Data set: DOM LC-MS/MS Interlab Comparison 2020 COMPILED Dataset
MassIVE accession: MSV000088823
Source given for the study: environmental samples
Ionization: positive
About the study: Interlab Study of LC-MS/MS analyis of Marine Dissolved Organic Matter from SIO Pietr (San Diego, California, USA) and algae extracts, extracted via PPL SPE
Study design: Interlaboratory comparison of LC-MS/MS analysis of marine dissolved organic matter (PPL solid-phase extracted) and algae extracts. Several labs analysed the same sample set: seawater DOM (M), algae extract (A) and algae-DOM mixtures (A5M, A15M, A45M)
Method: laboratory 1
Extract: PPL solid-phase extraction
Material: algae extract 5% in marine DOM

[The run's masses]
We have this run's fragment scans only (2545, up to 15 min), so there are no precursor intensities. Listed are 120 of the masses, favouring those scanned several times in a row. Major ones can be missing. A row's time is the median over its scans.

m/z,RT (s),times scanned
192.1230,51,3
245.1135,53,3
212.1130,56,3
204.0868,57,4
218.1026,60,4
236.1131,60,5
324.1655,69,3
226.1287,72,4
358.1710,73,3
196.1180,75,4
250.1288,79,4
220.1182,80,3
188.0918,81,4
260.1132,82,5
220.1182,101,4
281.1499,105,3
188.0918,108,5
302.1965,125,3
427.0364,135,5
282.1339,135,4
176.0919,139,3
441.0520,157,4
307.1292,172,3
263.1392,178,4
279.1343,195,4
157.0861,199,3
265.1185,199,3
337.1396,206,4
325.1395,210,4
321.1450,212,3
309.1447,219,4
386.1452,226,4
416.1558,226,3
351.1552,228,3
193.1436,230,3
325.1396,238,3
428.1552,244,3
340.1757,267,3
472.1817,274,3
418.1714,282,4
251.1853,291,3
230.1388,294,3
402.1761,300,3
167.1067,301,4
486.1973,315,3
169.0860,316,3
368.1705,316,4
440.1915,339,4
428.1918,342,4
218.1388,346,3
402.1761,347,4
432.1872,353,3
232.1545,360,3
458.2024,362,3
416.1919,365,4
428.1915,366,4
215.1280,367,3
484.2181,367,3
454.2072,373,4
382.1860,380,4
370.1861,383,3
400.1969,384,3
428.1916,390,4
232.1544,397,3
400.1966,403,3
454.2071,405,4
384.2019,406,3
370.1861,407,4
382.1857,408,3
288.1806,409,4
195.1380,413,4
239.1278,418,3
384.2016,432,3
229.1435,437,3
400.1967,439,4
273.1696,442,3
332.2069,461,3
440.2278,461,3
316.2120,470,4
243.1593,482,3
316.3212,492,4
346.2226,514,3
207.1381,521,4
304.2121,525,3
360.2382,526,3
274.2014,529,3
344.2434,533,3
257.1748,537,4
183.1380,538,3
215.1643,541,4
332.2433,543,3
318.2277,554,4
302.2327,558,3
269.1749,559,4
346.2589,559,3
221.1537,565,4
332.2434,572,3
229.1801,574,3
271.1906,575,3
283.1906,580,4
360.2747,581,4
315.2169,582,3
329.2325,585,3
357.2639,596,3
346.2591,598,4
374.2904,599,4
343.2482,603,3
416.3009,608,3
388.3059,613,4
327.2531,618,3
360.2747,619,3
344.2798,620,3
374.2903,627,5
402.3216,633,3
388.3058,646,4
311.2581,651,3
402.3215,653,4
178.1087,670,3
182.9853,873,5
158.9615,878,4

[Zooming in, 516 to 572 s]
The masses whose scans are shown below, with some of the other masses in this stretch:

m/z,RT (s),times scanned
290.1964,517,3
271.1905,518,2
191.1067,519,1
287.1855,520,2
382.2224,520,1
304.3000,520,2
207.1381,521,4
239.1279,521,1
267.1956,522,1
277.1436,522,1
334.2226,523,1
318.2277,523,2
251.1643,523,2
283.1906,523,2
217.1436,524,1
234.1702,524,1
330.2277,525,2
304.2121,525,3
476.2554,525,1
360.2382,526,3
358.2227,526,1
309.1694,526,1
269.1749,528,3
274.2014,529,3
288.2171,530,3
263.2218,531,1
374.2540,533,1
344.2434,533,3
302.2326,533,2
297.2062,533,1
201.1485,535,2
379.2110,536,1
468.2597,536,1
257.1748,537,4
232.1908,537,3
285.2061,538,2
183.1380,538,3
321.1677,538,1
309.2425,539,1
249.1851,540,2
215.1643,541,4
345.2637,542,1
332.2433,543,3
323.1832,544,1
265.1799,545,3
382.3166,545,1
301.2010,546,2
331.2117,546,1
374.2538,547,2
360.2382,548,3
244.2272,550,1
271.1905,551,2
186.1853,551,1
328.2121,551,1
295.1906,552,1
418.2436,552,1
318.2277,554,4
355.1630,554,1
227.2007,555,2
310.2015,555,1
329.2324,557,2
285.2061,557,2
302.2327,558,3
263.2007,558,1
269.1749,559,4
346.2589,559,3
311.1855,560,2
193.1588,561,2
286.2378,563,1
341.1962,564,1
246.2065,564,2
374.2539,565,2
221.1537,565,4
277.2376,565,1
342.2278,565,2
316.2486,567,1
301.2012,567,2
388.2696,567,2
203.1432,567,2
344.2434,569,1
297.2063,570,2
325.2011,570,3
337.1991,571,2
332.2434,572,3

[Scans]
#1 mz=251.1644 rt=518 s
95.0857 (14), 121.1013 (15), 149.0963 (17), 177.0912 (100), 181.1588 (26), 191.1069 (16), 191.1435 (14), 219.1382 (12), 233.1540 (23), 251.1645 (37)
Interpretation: The ion is C15H23O3+.
Peak assignments:
- 95.0857 C7H11+ loss of C8H12O3
- 121.1013 C9H13+ loss of C6H10O3
- 149.0963 C10H13O+ loss of C5H10O2
- 177.0912 C11H13O2+ loss of C4H10O
- 181.1588 C12H21O+ loss of C3H2O2
- 191.1069 C12H15O2+ loss of C3H8O
- 191.1435 C13H19O+ loss of C2H4O2
- 219.1382 C14H19O2+ loss of CH4O
- 233.1540 C15H21O2+ loss of H2O
- 251.1645 C15H23O3+ (precursor)

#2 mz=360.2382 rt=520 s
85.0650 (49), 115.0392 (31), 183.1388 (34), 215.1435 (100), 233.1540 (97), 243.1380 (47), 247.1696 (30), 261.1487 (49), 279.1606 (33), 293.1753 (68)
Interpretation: C18H34NO6+; most likely C18H30O6 as [M+NH4]+. No structure assigned.
Peak assignments:
- 85.0650 C5H9O+
- 115.0392 C5H7O3+
- 183.1388 C11H19O2+ loss of C7H15NO4
- 215.1435 C15H19O+
- 233.1540 C15H21O2+
- 243.1380 C16H19O2+
- 247.1696 C16H23O2+
- 261.1487 C16H21O3+
- 293.1753 C17H25O4+

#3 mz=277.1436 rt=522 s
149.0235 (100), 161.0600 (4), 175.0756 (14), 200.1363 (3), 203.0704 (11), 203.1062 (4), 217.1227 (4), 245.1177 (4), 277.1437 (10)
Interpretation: The ion is C16H21O4+.
Peak assignments:
- 149.0235 C8H5O3+ loss of C8H16O
- 161.0600 C10H9O2+ loss of C6H12O2
- 175.0756 C11H11O2+ loss of C5H10O2
- 203.0704 C12H11O3+ loss of C4H10O
- 217.1227 C14H17O2+ loss of C2H4O2
- 277.1437 C16H21O4+ (precursor)

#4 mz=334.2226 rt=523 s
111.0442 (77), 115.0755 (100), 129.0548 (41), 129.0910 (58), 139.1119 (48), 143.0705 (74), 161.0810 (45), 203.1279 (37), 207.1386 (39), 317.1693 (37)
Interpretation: C16H32NO6+; most likely C16H28O6 as [M+NH4]+. No structure assigned.
Peak assignments:
- 111.0442 C6H7O2+
- 115.0755 C6H11O2+
- 129.0548 C6H9O3+
- 129.0910 C7H13O2+
- 139.1119 C9H15O+ loss of C7H17NO5
- 143.0705 C7H11O3+ loss of C9H21NO3
- 161.0810 C7H13O4+ loss of C9H19NO2
- 203.1279 C10H19O4+ loss of C6H13NO2
- 207.1386 C13H19O2+

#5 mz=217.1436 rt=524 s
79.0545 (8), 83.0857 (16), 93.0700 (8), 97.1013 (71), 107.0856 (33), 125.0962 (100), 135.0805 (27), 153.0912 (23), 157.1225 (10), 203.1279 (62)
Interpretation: [M+H]+ of C11H20O4, probably Dimethyl azelate, COC(=O)CCCCCCCC(=O)OC. Class: Fatty Acyls.
Candidates for C11H20O4 [M+H]+, with the chance of each:
- 0.71 Dimethyl azelate, COC(=O)CCCCCCCC(=O)OC
- 0.04 10-Methoxy-10-oxodecanoic acid, COC(=O)CCCCCCCCC(=O)O
- 0.25 other
Peak assignments:
- 79.0545 C6H7+
- 83.0857 C6H11+ loss of C5H10O4
- 93.0700 C7H9+
- 97.1013 C7H13+ loss of C4H8O4
- 107.0856 C8H11+
- 125.0962 C8H13O+ loss of C3H8O3
- 135.0805 C9H11O+
- 153.0912 C9H13O2+
- 157.1225 C9H17O2+ from *CCCCCCCC(=O)OC
- 203.1279 C10H19O4+ loss of CH2

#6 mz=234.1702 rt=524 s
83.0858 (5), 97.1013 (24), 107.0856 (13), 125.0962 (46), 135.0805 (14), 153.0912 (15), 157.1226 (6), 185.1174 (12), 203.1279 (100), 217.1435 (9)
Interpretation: Elutes with scan 5, and together they fit one molecule, C11H20O4, as [M+H]+ there and [M+NH4]+ here. So this ion is probably C11H24NO4+.
Peak assignments:
- 83.0858 C6H11+ loss of C5H13NO4
- 97.1013 C7H13+ loss of C4H11NO4
- 107.0856 C8H11+
- 125.0962 C8H13O+
- 135.0805 C9H11O+
- 153.0912 C9H13O2+
- 157.1226 C9H17O2+ loss of C2H7NO2
- 185.1174 C10H17O3+
- 203.1279 C10H19O4+ loss of CH5N
- 217.1435 C11H21O4+ loss of NH3

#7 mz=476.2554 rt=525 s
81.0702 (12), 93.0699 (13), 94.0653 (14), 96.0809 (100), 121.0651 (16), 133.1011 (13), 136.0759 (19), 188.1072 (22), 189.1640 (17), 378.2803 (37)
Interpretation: Fragments with one fitting formula: 136.0759 C8H10NO+, 133.1011 C10H13+, 121.0651 C8H9O+, 96.0809 C6H10N+, 94.0653 C6H8N+, 93.0699 C7H9+, 81.0702 C6H9+. Commonly read as 136.0759 (tyrosine immonium), though other structures fit. No formula scored well. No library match.

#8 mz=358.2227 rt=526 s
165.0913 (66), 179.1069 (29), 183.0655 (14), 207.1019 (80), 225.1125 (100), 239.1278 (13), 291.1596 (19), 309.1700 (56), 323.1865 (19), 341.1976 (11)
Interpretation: C18H32NO6+; most likely C18H28O6 as [M+NH4]+. No structure assigned.
Peak assignments:
- 165.0913 C10H13O2+ loss of C8H19NO4
- 179.1069 C11H15O2+ loss of C7H17NO4
- 183.0655 C9H11O4+ loss of C9H21NO2
- 225.1125 C12H17O4+ loss of C6H15NO2
- 239.1278 C13H19O4+ loss of C5H13NO2
- 291.1596 C17H23O4+
- 309.1700 C17H25O5+
- 323.1865 C18H27O5+ loss of H2O + NH3

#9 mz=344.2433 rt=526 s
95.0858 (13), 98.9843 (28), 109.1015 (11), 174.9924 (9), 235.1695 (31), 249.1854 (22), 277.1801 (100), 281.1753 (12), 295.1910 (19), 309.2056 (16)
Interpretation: C18H34NO5+; most likely C18H30O5 as [M+NH4]+. No structure assigned.
Peak assignments:
- 95.0858 C7H11+
- 109.1015 C8H13+
- 235.1695 C15H23O2+
- 249.1854 C16H25O2+
- 277.1801 C17H25O3+
- 281.1753 C16H25O4+
- 295.1910 C17H27O4+
- 309.2056 C18H29O4+ loss of H2O + NH3

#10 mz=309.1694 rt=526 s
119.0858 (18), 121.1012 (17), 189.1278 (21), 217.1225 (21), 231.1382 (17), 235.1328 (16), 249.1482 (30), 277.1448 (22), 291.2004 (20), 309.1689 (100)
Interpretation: The ion is C17H25O5+.
Peak assignments:
- 119.0858 C9H11+ loss of C8H14O5
- 121.1012 C9H13+ loss of C8H12O5
- 189.1278 C13H17O+ loss of C4H8O4
- 217.1225 C14H17O2+ loss of C3H8O3
- 231.1382 C15H19O2+ loss of C2H6O3
- 235.1328 C14H19O3+ loss of C3H6O2
- 249.1482 C15H21O3+ loss of C2H4O2
- 309.1689 C17H25O5+ (precursor)

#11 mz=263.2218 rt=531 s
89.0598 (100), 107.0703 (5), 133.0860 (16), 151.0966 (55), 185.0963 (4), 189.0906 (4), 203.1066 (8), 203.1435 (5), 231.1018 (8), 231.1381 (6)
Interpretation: [M+H]+ of C14H30O4; a weak lead is 2-[2-(2-octoxyethoxy)ethoxy]ethanol, CCCCCCCCOCCOCCOCCO or something close to it. Class: Organooxygen compounds.
Candidates for C14H30O4 [M+H]+, with the chance of each:
- 0.20 2-[2-(2-octoxyethoxy)ethoxy]ethanol, CCCCCCCCOCCOCCOCCO
- 0.80 other
Peak assignments:
- 107.0703 C4H11O3+ loss of C10H20O
- 151.0966 C6H15O4+ loss of C8H16

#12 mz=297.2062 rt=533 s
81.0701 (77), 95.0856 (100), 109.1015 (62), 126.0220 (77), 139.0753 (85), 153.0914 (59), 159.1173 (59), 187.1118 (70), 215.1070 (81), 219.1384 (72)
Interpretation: Tentative composition C17H29O4+.
Peak assignments:
- 81.0701 C6H9+
- 95.0856 C7H11+
- 109.1015 C8H13+ loss of C9H16O4
- 139.0753 C8H11O2+ loss of C9H18O2
- 153.0914 C9H13O2+ loss of C8H16O2
- 159.1173 C12H15+
- 219.1384 C14H19O2+

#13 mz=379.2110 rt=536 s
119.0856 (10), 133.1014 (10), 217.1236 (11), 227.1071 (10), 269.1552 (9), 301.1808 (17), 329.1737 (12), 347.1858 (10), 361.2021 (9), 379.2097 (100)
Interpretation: Tentative composition C21H31O6+.
Peak assignments:
- 119.0856 C9H11+
- 133.1014 C10H13+
- 301.1808 C19H25O3+ loss of C2H6O3
- 347.1858 C20H27O5+ loss of CH4O
- 361.2021 C21H29O5+ loss of H2O
- 379.2097 C21H31O6+ (precursor)

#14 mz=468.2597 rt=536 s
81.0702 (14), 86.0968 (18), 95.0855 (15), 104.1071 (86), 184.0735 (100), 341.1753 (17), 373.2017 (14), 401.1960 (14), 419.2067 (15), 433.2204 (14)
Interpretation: Ranked ion formulas (unconfirmed): C24H38NO8+, score 0.75. Under C24H38NO8+: fragment formulas: 419.2067 C23H31O7+, 401.1960 C23H29O6+, 373.2017 C22H29O5+, 341.1753 C21H25O4+, 95.0855 C7H11+, 81.0702 C6H9+. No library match.

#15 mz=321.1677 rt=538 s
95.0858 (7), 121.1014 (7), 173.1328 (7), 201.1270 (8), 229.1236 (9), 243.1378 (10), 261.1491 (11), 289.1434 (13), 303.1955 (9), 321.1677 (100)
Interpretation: The ion is C16H26NaO5+. This ion alone may not settle the call.
Peak assignments:
- 95.0858 C7H11+
- 121.1014 C9H13+
- 173.1328 C13H17+
- 201.1270 C14H17O+
- 243.1378 C16H19O2+
- 261.1491 C16H21O3+
- 321.1677 C16H26NaO5+ (precursor)

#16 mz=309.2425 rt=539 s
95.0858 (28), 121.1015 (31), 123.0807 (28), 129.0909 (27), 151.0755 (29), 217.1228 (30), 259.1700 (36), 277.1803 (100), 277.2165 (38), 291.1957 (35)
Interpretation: Tentative composition C19H33O3+.
Peak assignments:
- 95.0858 C7H11+
- 121.1015 C9H13+ loss of C10H20O3
- 123.0807 C8H11O+ loss of C11H22O2
- 129.0909 C7H13O2+ loss of C12H20O
- 151.0755 C9H11O2+ loss of C10H22O
- 277.2165 C18H29O2+ loss of CH4O

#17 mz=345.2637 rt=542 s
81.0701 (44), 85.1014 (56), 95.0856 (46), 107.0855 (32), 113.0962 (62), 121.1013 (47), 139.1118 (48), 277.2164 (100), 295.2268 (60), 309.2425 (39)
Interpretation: Tentatively the lipid FA 18:1;O3 methyl ester (C19H36O5, [M+H]+).
Peak assignments:
- 81.0701 C6H9+
- 85.1014 C6H13+
- 95.0856 C7H11+
- 107.0855 C8H11+
- 113.0962 C7H13O+
- 121.1013 C9H13+
- 139.1118 C9H15O+
- 277.2164 C18H29O2+
- 295.2268 C18H31O3+
- 309.2425 C19H33O3+ loss of 2 H2O

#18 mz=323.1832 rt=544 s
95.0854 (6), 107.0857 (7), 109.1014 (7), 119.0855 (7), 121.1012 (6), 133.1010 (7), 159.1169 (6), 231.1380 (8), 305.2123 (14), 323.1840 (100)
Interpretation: C16H28NaO5+; most likely C16H28O5 as [M+Na]+. No structure assigned. This ion alone may not settle the call.
Peak assignments:
- 95.0854 C7H11+
- 107.0857 C8H11+
- 109.1014 C8H13+
- 119.0855 C9H11+
- 121.1012 C9H13+
- 133.1010 C10H13+
- 159.1169 C12H15+
- 231.1380 C15H19O2+
- 323.1840 C16H28NaO5+ (precursor)

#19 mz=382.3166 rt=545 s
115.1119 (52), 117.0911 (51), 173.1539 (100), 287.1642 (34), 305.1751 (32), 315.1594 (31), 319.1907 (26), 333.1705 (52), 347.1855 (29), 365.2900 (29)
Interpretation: C19H44NO6+; most likely C19H40O6 as [M+NH4]+. No structure assigned. Some main peaks are unassigned, so the spectrum may be mixed.

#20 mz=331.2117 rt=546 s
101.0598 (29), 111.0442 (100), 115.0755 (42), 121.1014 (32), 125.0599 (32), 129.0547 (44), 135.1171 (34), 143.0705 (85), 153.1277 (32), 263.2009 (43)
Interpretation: C17H31O6+; most likely C17H30O6 as [M+H]+. No structure assigned.
Peak assignments:
- 101.0598 C5H9O2+
- 111.0442 C6H7O2+
- 115.0755 C6H11O2+
- 121.1014 C9H13+
- 125.0599 C7H9O2+
- 129.0547 C6H9O3+
- 135.1171 C10H15+ loss of C7H16O6
- 143.0705 C7H11O3+ loss of C10H20O3
- 153.1277 C10H17O+ loss of C7H14O5

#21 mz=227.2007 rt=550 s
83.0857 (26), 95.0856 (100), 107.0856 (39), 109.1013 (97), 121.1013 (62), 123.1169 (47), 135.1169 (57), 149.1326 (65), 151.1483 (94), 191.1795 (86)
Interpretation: The ion is C14H27O2+.
Peak assignments:
- 83.0857 C6H11+ loss of C8H16O2
- 95.0856 C7H11+ loss of C7H16O2
- 107.0856 C8H11+
- 109.1013 C8H13+ loss of C6H14O2
- 121.1013 C9H13+
- 123.1169 C9H15+ loss of C5H12O2
- 149.1326 C11H17+
- 151.1483 C11H19+ loss of C3H8O2
- 191.1795 C14H23+ loss of 2 H2O

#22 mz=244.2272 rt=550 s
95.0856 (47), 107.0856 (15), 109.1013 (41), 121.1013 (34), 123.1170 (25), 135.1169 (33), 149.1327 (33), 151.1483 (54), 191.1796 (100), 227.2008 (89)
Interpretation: The ion is C14H30NO2+.
Peak assignments:
- 95.0856 C7H11+
- 107.0856 C8H11+
- 109.1013 C8H13+
- 121.1013 C9H13+
- 123.1170 C9H15+
- 149.1327 C11H17+
- 151.1483 C11H19+
- 191.1796 C14H23+ loss of 2 H2O + NH3
- 227.2008 C14H27O2+ loss of NH3

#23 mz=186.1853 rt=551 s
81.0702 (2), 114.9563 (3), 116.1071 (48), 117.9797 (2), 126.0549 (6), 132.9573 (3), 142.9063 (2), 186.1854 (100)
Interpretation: C11H24NO+; most likely C11H23NO as [M+H]+. No structure assigned.
Candidates for C11H23NO [M+H]+, with the chance of each:
- 0.16 N-pentylhexanamide, CCCCCNC(=O)CCCCC
- 0.84 other
Peak assignments:
- 81.0702 C6H9+
- 116.1071 C6H14NO+ loss of C5H10
- 186.1854 C11H24NO+ (precursor)

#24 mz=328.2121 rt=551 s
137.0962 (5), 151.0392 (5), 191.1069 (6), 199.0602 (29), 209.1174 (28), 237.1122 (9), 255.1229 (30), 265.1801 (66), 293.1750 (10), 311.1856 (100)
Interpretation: The ion is C17H30NO5+.
Peak assignments:
- 137.0962 C9H13O+ loss of C8H17NO4
- 151.0392 C8H7O3+
- 199.0602 C9H11O5+ loss of C8H19N
- 209.1174 C12H17O3+ loss of C5H13NO2
- 255.1229 C13H19O5+ loss of C4H11N
- 265.1801 C16H25O3+ loss of CH5NO2
- 293.1750 C17H25O4+ loss of H2O + NH3
- 311.1856 C17H27O5+ loss of NH3

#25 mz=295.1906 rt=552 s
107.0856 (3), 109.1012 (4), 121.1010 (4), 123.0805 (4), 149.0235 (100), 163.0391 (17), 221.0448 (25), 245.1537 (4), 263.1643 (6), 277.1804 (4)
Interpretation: Tentative composition C17H27O4+.
Peak assignments:
- 149.0235 C8H5O3+
- 245.1537 C16H21O2+
- 263.1643 C16H23O3+ loss of CH4O

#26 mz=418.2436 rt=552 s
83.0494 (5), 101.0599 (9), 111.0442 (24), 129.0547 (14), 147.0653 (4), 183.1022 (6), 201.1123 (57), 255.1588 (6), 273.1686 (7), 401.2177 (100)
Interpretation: The ion is C20H36NO8+. Class: Carboxylic acids and derivatives.
Peak assignments:
- 83.0494 C5H7O+
- 101.0599 C5H9O2+
- 111.0442 C6H7O2+
- 129.0547 C6H9O3+
- 147.0653 C6H11O4+
- 183.1022 C10H15O3+
- 201.1123 C10H17O4+
- 255.1588 C14H23O4+ loss of C6H13NO4
- 401.2177 C20H33O8+ loss of NH3

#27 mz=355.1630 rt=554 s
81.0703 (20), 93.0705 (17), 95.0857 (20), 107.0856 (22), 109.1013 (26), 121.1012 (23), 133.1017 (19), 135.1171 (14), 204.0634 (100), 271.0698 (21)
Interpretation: [M+Na]+ of C18H24N2O4; best candidate, uncertain: Isoxaben, CCC(C)(CC)c1cc(NC(=O)c2c(OC)cccc2OC)on1. Class: Benzene and substituted derivatives. This scan alone may not settle the call.
Candidates for C18H24N2O4 [M+Na]+, with the chance of each:
- 0.70 Isoxaben, CCC(C)(CC)c1cc(NC(=O)c2c(OC)cccc2OC)on1
- 0.03 10-(2-cyanoprop-2-enoyloxy)decyl 2-cyanoprop-2-enoate, C=C(C#N)C(=O)OCCCCCCCCCCOC(=O)C(=C)C#N
- 0.27 other
Peak assignments:
- 81.0703 C6H9+
- 93.0705 C7H9+
- 95.0857 C7H11+
- 107.0856 C8H11+
- 109.1013 C8H13+
- 121.1012 C9H13+
- 133.1017 C10H13+
- 135.1171 C10H15+
- 204.0634 C9H11NNaO3+ loss of C9H13NO
- 271.0698 C12H12N2NaO4+ loss of C6H12

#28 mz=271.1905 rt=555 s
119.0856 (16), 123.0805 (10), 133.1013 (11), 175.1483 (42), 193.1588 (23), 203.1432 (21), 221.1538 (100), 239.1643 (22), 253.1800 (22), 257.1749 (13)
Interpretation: Tentatively the lipid FA 14:2;O2 methyl ester (C15H26O4, [M+H]+).
Peak assignments:
- 119.0856 C9H11+
- 123.0805 C8H11O+ loss of C7H16O3
- 133.1013 C10H13+
- 175.1483 C13H19+
- 193.1588 C13H21O+ loss of C2H6O3
- 203.1432 C14H19O+
- 221.1538 C14H21O2+
- 239.1643 C14H23O3+ loss of CH4O
- 253.1800 C15H25O3+ loss of H2O
- 257.1749 C14H25O4+ loss of CH2

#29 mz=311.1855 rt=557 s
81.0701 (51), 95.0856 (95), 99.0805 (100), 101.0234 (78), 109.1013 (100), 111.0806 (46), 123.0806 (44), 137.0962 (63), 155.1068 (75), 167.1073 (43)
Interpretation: Tentative composition C17H27O5+. This scan alone may not settle the call.
Peak assignments:
- 81.0701 C6H9+
- 95.0856 C7H11+
- 99.0805 C6H11O+
- 101.0234 C4H5O3+
- 109.1013 C8H13+
- 111.0806 C7H11O+
- 123.0806 C8H11O+ loss of C9H16O4
- 137.0962 C9H13O+ loss of C8H14O4
- 155.1068 C9H15O2+ loss of C8H12O3
- 167.1073 C10H15O2+ loss of C7H12O3

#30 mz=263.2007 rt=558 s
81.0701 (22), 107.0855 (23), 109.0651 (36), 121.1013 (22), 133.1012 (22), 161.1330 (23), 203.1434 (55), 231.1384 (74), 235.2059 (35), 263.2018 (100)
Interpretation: The ion is C17H27O2+. May be an in-source fragment.
Peak assignments:
- 81.0701 C6H9+ loss of C11H18O2
- 107.0855 C8H11+ loss of C9H16O2
- 109.0651 C7H9O+ loss of C10H18O
- 121.1013 C9H13+ loss of C8H14O2
- 133.1012 C10H13+ loss of C7H14O2
- 161.1330 C12H17+ loss of C5H10O2
- 203.1434 C14H19O+ loss of C3H8O
- 235.2059 C16H27O+ loss of CO
- 263.2018 C17H27O2+ (precursor)

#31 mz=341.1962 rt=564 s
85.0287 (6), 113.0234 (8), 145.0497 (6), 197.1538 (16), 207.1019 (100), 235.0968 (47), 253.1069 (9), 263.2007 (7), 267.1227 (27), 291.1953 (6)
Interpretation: C18H29O6+; most likely C18H28O6 as [M+H]+. No structure assigned.
Peak assignments:
- 85.0287 C4H5O2+
- 113.0234 C5H5O3+
- 145.0497 C6H9O4+ loss of C12H20O2
- 197.1538 C12H21O2+ loss of C6H8O4
- 207.1019 C12H15O3+ loss of C6H14O3
- 253.1069 C13H17O5+ loss of C5H12O
- 263.2007 C17H27O2+ loss of CH2O4
- 267.1227 C14H19O5+ loss of C4H10O

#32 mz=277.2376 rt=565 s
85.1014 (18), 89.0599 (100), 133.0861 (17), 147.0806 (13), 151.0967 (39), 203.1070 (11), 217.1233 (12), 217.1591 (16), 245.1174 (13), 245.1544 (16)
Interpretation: C15H33O4+; most likely C15H32O4 as [M+H]+. No structure assigned. Class: Organooxygen compounds.
Candidates for C15H32O4 [M+H]+, with the chance of each:
- 0.50 2-[2-(2-nonoxyethoxy)ethoxy]ethanol, CCCCCCCCCOCCOCCOCCO
- 0.50 other
Peak assignments:
- 85.1014 C6H13+ loss of C9H20O4
- 151.0967 C6H15O4+ loss of C9H18

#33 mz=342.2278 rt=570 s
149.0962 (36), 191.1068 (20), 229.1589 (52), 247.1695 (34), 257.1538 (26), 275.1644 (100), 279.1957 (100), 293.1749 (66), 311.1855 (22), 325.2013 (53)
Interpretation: C18H32NO5+; most likely C18H28O5 as [M+NH4]+. No structure assigned.
Peak assignments:
- 149.0962 C10H13O+ loss of C8H19NO4
- 229.1589 C16H21O+
- 247.1695 C16H23O2+
- 257.1538 C17H21O2+
- 275.1644 C17H23O3+
- 279.1957 C17H27O3+ loss of CH5NO2
- 293.1749 C17H25O4+
- 311.1855 C17H27O5+ loss of CH5N
- 325.2013 C18H29O5+ loss of NH3

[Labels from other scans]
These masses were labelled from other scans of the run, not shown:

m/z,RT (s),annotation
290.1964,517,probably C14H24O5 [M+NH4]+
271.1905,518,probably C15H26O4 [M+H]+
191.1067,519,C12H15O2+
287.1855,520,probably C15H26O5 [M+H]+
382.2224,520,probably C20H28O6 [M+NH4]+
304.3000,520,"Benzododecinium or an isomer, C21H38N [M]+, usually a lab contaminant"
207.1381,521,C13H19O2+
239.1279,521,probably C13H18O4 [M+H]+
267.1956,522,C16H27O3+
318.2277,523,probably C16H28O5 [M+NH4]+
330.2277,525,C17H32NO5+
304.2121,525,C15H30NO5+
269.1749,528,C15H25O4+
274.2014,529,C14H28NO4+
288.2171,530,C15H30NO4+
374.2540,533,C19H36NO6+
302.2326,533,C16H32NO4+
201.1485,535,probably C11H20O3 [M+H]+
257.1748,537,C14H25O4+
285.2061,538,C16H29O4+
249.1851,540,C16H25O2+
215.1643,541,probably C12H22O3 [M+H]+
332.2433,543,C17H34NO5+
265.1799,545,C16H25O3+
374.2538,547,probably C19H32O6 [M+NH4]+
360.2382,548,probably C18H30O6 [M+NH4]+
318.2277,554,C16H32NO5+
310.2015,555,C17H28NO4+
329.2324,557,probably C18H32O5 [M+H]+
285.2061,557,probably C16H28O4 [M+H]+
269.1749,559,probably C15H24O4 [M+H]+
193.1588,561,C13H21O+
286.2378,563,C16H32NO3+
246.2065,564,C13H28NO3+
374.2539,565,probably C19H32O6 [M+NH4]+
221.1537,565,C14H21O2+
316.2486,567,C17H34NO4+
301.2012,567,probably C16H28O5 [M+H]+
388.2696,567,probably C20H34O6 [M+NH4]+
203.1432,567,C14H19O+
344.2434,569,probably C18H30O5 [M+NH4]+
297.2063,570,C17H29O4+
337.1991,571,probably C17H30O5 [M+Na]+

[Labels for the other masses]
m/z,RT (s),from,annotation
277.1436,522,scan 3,C16H21O4+
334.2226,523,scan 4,probably C16H28O6 [M+NH4]+
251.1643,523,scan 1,C15H23O3+
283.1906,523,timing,probably [M+H-H2O]+ of the molecule that gives 318.2277 (C16H28O5)
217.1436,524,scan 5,"likely Dimethyl azelate, C11H20O4 [M+H]+"
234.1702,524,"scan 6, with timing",probably [M+NH4]+ of the molecule that gives 217.1436 (likely Dimethyl azelate)
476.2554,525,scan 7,not assigned
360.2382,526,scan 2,probably C18H30O6 [M+NH4]+
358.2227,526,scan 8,probably C18H28O6 [M+NH4]+
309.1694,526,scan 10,C17H25O5+
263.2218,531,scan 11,"tentatively 2-[2-(2-octoxyethoxy)ethoxy]ethanol or an isomer, C14H30O4 [M+H]+, usually a lab contaminant"
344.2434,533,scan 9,probably C18H30O5 [M+NH4]+
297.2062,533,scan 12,tentatively C17H29O4+
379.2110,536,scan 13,tentatively C21H31O6+
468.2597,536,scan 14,not assigned
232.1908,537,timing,probably [M+NH4]+ of the molecule that gives 215.1643 (C12H22O3)
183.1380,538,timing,probably [M+H-H2O]+ of the molecule that gives 201.1485 (C11H20O3)
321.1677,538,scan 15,probably C16H26NaO5+
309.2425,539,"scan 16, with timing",probably [M+H-2H2O]+ of the molecule that gives 345.2637 (tentatively FA 18:1;O3 methyl ester)
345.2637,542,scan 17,"tentatively FA 18:1;O3 methyl ester, C19H36O5 [M+H]+"
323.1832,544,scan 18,probably C16H28O5 [M+Na]+
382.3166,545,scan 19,probably C19H40O6 [M+NH4]+ (the spectrum may be mixed)
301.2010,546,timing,probably [M+H]+ of the molecule that gives 323.1832 (C16H28O5)
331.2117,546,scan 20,probably C17H30O6 [M+H]+
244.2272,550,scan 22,C14H30NO2+
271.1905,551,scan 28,"tentatively FA 14:2;O2 methyl ester, C15H26O4 [M+H]+"
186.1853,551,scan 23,probably C11H23NO [M+H]+
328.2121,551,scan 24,C17H30NO5+
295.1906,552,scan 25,tentatively C17H27O4+
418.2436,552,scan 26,C20H36NO8+
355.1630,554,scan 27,"tentatively Isoxaben, C18H24N2O4 [M+Na]+"
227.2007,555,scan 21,C14H27O2+
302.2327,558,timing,probably [M+NH4]+ of the molecule that gives 285.2061 (C16H28O4)
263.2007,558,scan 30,C17H27O2+
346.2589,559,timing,probably [M+NH4]+ of the molecule that gives 329.2324 (C18H32O5)
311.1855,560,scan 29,tentatively C17H27O5+
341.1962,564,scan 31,probably C18H28O6 [M+H]+
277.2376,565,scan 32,probably C15H32O4 [M+H]+
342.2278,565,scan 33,probably C18H28O5 [M+NH4]+
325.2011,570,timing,probably [M+H]+ of the molecule that gives 342.2278 (C18H28O5)
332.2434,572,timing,probably [M+NH4]+ of the molecule that gives 337.1991 (C17H30O5)

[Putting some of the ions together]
- At 523 s, 2 masses probably come from one molecule, C16H28O5: 318.2277 [M+NH4]+ and 283.1906 [M+H-H2O]+.
- At 524 s, 2 masses probably come from one molecule, likely Dimethyl azelate (C11H20O4): 217.1436 [M+H]+ and 234.1702 [M+NH4]+.
- At 535 s, 2 masses probably come from one molecule, C11H20O3: 201.1485 [M+H]+ and 183.1380 [M+H-H2O]+.
- At 541 s, 2 masses probably come from one molecule, C12H22O3: 215.1643 [M+H]+ and 232.1908 [M+NH4]+.
- At 542 s, 2 masses probably come from one molecule, tentatively FA 18:1;O3 methyl ester (C19H36O5): 345.2637 [M+H]+ and 309.2425 [M+H-2H2O]+.
- At 544 s, 2 masses probably come from one molecule, C16H28O5: 323.1832 [M+Na]+ and 301.2010 [M+H]+.
- At 557 s, 2 masses probably come from one molecule, C18H32O5: 329.2324 [M+H]+ and 346.2589 [M+NH4]+.
- At 557 s, 2 masses probably come from one molecule, C16H28O4: 285.2061 [M+H]+ and 302.2327 [M+NH4]+.
- At 565 s, 2 masses probably come from one molecule, C18H28O5: 342.2278 [M+NH4]+ and 325.2011 [M+H]+.
- At 571 s, 2 masses probably come from one molecule, C17H30O5: 337.1991 [M+Na]+ and 332.2434 [M+NH4]+.